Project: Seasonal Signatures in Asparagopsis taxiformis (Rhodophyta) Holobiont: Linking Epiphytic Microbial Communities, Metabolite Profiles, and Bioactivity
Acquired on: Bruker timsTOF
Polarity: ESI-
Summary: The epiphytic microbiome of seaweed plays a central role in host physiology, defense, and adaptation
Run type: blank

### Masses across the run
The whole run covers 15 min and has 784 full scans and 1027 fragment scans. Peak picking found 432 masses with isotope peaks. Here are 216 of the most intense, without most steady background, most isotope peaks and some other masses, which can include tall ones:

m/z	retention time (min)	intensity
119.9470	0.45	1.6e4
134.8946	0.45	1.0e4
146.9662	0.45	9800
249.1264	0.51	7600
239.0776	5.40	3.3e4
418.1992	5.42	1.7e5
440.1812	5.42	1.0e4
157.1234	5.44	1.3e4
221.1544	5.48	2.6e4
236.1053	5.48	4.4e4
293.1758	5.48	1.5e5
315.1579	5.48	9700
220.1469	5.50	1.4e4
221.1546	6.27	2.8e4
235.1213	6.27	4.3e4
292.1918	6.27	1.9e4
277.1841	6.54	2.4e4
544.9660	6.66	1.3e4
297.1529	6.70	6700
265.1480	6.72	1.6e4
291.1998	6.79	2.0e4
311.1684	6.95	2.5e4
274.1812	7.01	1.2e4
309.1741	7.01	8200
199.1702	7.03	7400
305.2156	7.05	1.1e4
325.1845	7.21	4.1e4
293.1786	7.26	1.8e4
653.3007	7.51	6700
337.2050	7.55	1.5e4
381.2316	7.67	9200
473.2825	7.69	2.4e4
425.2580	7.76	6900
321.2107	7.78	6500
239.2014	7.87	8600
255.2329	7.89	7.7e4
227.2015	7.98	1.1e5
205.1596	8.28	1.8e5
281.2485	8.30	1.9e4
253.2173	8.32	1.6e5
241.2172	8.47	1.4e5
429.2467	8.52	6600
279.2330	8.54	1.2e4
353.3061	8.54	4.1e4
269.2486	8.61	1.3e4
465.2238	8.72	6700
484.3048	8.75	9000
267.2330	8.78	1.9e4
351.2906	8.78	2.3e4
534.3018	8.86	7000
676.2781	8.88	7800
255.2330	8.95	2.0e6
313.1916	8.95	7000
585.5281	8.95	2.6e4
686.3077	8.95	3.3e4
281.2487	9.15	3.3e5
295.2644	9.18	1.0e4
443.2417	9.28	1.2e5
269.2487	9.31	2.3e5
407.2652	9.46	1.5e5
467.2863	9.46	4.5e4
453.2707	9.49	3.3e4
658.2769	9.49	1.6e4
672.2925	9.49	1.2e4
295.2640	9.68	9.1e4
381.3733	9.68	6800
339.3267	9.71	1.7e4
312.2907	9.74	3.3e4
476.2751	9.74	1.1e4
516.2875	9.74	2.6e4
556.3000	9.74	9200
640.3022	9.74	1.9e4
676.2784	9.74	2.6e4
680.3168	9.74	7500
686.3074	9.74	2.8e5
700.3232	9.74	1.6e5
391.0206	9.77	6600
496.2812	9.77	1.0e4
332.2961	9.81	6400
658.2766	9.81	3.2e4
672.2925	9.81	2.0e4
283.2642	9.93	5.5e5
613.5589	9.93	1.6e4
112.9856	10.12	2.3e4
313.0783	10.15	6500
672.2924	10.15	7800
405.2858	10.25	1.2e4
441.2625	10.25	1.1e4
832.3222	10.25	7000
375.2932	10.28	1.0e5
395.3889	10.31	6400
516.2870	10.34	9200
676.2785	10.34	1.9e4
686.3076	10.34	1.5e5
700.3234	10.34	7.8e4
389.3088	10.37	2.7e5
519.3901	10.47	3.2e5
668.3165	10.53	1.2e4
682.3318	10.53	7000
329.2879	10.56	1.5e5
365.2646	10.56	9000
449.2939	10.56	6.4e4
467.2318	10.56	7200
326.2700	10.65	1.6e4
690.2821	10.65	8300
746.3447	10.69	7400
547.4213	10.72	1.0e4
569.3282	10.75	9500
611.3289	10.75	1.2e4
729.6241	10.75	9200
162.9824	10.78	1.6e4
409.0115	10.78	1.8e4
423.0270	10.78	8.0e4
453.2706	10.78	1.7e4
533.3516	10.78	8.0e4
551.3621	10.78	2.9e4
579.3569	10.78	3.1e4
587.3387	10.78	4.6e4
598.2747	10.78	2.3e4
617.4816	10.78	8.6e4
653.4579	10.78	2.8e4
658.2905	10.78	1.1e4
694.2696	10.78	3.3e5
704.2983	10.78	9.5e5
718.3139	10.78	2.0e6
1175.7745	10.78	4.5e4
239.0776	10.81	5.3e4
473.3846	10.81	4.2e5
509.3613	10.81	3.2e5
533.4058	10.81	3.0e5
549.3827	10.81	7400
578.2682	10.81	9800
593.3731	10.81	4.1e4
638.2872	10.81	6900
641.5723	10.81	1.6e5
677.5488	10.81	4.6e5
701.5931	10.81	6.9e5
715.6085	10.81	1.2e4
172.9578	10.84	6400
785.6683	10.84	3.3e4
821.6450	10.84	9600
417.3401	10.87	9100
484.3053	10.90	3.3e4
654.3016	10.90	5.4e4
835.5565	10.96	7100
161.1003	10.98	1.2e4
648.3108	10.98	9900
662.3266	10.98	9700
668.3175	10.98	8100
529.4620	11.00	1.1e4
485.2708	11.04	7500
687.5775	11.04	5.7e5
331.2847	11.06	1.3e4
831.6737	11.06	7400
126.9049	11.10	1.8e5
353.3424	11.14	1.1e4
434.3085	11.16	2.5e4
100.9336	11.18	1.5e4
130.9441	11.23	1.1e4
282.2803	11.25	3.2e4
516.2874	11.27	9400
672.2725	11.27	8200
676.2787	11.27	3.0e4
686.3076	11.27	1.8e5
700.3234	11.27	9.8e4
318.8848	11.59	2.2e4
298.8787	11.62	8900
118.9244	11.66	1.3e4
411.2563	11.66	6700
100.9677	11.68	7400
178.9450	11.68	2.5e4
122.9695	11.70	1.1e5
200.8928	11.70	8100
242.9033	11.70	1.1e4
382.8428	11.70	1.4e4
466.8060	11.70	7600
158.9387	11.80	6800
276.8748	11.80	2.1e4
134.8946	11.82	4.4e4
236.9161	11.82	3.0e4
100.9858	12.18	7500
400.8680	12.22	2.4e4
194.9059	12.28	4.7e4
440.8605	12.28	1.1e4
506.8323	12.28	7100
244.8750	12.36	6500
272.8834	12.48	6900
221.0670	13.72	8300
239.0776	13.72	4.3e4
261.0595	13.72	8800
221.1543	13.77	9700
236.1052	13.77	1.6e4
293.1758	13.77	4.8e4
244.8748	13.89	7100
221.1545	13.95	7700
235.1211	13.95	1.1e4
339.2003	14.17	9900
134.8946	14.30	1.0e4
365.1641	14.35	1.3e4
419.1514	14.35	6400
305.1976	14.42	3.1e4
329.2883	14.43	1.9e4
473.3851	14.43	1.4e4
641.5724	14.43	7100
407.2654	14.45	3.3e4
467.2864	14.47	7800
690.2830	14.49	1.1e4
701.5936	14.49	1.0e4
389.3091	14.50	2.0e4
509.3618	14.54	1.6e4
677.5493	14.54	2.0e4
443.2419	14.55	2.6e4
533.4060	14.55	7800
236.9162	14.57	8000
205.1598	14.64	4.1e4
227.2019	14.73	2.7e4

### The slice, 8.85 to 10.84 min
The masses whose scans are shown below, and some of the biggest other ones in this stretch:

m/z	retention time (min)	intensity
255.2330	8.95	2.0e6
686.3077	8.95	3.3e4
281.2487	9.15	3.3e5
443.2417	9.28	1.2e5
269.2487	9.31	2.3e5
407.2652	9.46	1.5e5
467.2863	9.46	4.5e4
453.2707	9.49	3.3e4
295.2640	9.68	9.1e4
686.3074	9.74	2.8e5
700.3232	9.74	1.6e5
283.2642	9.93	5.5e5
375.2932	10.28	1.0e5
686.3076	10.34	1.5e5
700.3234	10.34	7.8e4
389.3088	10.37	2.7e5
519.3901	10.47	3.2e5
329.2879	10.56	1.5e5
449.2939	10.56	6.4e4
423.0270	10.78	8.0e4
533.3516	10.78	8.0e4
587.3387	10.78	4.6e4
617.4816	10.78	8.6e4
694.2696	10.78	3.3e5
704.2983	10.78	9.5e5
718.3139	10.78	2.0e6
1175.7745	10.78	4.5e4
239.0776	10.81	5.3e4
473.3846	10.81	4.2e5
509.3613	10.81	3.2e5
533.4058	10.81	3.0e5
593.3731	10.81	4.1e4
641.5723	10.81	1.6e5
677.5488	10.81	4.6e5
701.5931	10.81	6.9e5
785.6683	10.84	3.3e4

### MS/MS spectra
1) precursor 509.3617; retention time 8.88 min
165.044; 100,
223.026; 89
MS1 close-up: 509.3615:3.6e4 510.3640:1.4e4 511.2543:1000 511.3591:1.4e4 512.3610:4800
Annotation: Tentative composition C27H54ClO6-. Another ion of the same compound would help confirm this. Some main peaks are unassigned, so the spectrum may be mixed.

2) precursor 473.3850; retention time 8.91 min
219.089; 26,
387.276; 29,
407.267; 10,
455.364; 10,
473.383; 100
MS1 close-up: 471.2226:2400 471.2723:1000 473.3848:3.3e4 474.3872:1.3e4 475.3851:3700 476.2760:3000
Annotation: Tentative composition C27H53O6-. This scan alone may not settle the call.

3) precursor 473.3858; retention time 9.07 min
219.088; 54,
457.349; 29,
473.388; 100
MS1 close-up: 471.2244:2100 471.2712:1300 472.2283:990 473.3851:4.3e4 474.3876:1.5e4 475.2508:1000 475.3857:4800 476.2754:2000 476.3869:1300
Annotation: Tentative composition C27H53O6-. Another ion of the same compound would help confirm this. Confidence 0.79.
Peak formulas, by exact mass:
- 219.088 = C9H15O6-
- 473.388 = precursor

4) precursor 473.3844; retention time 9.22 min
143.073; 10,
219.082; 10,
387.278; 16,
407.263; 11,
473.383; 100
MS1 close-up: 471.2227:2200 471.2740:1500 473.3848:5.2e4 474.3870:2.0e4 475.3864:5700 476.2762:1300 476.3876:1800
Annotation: Tentative composition C27H53O6-. Another ion of the same compound would help confirm this.

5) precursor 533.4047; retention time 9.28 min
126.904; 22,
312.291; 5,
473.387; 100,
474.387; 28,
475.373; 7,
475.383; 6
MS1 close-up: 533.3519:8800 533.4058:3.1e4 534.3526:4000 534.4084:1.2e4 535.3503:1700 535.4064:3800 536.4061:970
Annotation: Formula candidates: C29H57O8-, score 0.09.

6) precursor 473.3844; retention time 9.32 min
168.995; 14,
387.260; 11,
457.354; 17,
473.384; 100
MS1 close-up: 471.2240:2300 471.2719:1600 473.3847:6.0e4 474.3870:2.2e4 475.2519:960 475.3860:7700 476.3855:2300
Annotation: Tentative composition C27H53O6-. Another ion of the same compound would help confirm this.

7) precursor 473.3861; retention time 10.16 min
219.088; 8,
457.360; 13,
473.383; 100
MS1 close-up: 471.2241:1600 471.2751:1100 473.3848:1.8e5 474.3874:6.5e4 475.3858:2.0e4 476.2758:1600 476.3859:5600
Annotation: Tentative composition C27H53O6-. Another ion of the same compound would help confirm this.

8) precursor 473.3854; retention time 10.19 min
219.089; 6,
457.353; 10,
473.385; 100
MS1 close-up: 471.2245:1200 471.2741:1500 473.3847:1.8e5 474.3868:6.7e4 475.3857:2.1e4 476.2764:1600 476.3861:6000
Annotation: Tentative composition C27H53O6-. Another ion of the same compound would help confirm this. Confidence 0.59.
Peak formulas, by exact mass:
- 457.353 = C26H49O6- (CH4 lost)
- 473.385 = precursor

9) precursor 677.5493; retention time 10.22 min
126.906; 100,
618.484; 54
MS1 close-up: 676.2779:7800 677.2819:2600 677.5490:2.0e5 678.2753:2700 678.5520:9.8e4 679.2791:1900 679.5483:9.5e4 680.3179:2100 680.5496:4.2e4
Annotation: Reads as inorganic or metal-containing ion. This scan alone may not settle the call. Confidence 0.78.

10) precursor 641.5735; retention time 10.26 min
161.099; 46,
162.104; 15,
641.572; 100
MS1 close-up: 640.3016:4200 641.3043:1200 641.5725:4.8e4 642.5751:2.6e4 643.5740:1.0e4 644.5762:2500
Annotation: Composition C39H77O6-; not identified further. This scan alone may not settle the call.

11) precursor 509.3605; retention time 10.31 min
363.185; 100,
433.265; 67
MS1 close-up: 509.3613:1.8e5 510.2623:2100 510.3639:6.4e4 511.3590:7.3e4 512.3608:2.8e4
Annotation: Tentative composition C27H54ClO6-. Another ion of the same compound would help confirm this. Some main peaks are unassigned, so the spectrum may be mixed.

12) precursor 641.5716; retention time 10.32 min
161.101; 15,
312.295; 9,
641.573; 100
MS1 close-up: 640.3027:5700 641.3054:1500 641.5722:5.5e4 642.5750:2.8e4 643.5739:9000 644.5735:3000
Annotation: Composition C39H77O6-; not identified further. This scan alone may not settle the call.

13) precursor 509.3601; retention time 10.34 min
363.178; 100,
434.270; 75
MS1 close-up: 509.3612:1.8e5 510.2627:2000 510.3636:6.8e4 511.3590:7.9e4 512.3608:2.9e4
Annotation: Tentative composition C27H54ClO6-. Another ion of the same compound would help confirm this. Some main peaks are unassigned, so the spectrum may be mixed.

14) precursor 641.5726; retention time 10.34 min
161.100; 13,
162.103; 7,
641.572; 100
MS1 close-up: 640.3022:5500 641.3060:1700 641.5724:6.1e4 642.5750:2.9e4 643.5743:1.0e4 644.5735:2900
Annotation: Composition C39H77O6-; not identified further. This scan alone may not settle the call.

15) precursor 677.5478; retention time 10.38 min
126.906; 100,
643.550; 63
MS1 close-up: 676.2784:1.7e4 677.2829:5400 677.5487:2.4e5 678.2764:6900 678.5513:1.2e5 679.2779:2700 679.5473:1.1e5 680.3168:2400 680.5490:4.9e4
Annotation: Reads as inorganic or metal-containing ion. This scan alone may not settle the call. Confidence 0.78.

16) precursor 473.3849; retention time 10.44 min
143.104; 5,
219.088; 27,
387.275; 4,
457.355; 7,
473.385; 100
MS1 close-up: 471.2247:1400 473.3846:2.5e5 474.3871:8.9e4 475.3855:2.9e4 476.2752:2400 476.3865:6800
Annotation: Tentative composition C27H53O6-. This scan alone may not settle the call. Confidence 0.82.
Peak formulas, by exact mass:
- 219.088 = C9H15O6-
- 387.275 = C21H39O6- (C6H14 lost)
- 457.355 = C26H49O6- (CH4 lost)
- 473.385 = precursor

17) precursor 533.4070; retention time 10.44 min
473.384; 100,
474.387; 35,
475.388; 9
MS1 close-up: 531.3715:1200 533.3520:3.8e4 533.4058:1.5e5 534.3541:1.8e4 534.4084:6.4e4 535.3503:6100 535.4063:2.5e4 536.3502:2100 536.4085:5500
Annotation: Tentative composition C29H57O8-. Another ion of the same compound would help confirm this. Confidence 0.69.
Peak formulas, by exact mass:
- 473.384 = C27H53O6- (C2H4O2 lost)

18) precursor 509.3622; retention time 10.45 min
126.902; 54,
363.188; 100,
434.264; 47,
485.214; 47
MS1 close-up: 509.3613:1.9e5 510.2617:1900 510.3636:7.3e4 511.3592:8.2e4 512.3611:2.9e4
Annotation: Appears at about the same time as scan 17, and the two masses fit one molecule, C27H54O6, as [M+CH3COO]- there and [M+Cl]- here. From this scan alone: Tentative composition C33H49O4-. This scan alone may not settle the call. Some main peaks are unassigned, so the spectrum may be mixed.

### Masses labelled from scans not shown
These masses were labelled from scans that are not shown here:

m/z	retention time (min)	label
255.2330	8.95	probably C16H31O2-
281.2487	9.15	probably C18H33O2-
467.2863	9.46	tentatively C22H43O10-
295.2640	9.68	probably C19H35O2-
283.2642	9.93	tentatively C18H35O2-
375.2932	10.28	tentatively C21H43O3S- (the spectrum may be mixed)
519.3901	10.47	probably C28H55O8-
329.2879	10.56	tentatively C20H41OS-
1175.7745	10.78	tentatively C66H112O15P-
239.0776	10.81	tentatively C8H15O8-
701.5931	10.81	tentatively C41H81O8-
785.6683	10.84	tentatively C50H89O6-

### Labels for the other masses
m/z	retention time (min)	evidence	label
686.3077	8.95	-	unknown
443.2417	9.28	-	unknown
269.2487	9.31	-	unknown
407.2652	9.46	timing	probably [M-H]- of the molecule that gives 467.2863 (tentatively C20H40O8)
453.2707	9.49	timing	probably [M+HCOO]- of the molecule that gives 467.2863 (tentatively C20H40O8)
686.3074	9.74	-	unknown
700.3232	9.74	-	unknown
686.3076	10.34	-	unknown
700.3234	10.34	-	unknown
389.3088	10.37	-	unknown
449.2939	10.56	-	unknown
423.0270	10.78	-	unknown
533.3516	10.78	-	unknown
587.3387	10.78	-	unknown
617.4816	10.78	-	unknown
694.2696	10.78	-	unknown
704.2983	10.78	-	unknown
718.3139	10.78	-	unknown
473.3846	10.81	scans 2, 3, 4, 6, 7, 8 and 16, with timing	probably [M-H]- of the molecule that gives 533.4058 (tentatively C27H54O6)
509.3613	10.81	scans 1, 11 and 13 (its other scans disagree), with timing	probably [M+Cl]- of the molecule that gives 533.4058 (tentatively C27H54O6)
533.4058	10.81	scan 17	tentatively C29H57O8-, which with 473.3846 and 509.3613 fits [M+CH3COO]- of C27H54O6
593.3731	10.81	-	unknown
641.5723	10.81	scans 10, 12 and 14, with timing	probably [M-H]- of the molecule that gives 701.5931 (tentatively C39H78O6)
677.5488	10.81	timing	probably [M+Cl]- of the molecule that gives 701.5931 (tentatively C39H78O6)

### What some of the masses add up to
- At 9.46 min, 3 masses probably come from one molecule, C20H40O8: 467.2863 [M+CH3COO]-, 407.2652 [M-H]- and 453.2707 [M+HCOO]-.
- At 10.81 min, 3 masses probably come from one molecule, C27H54O6: 533.4058 [M+CH3COO]-, 473.3846 [M-H]- and 509.3613 [M+Cl]-.
- At 10.81 min, 3 masses probably come from one molecule, C39H78O6: 701.5931 [M+CH3COO]-, 641.5723 [M-H]- and 677.5488 [M+Cl]-.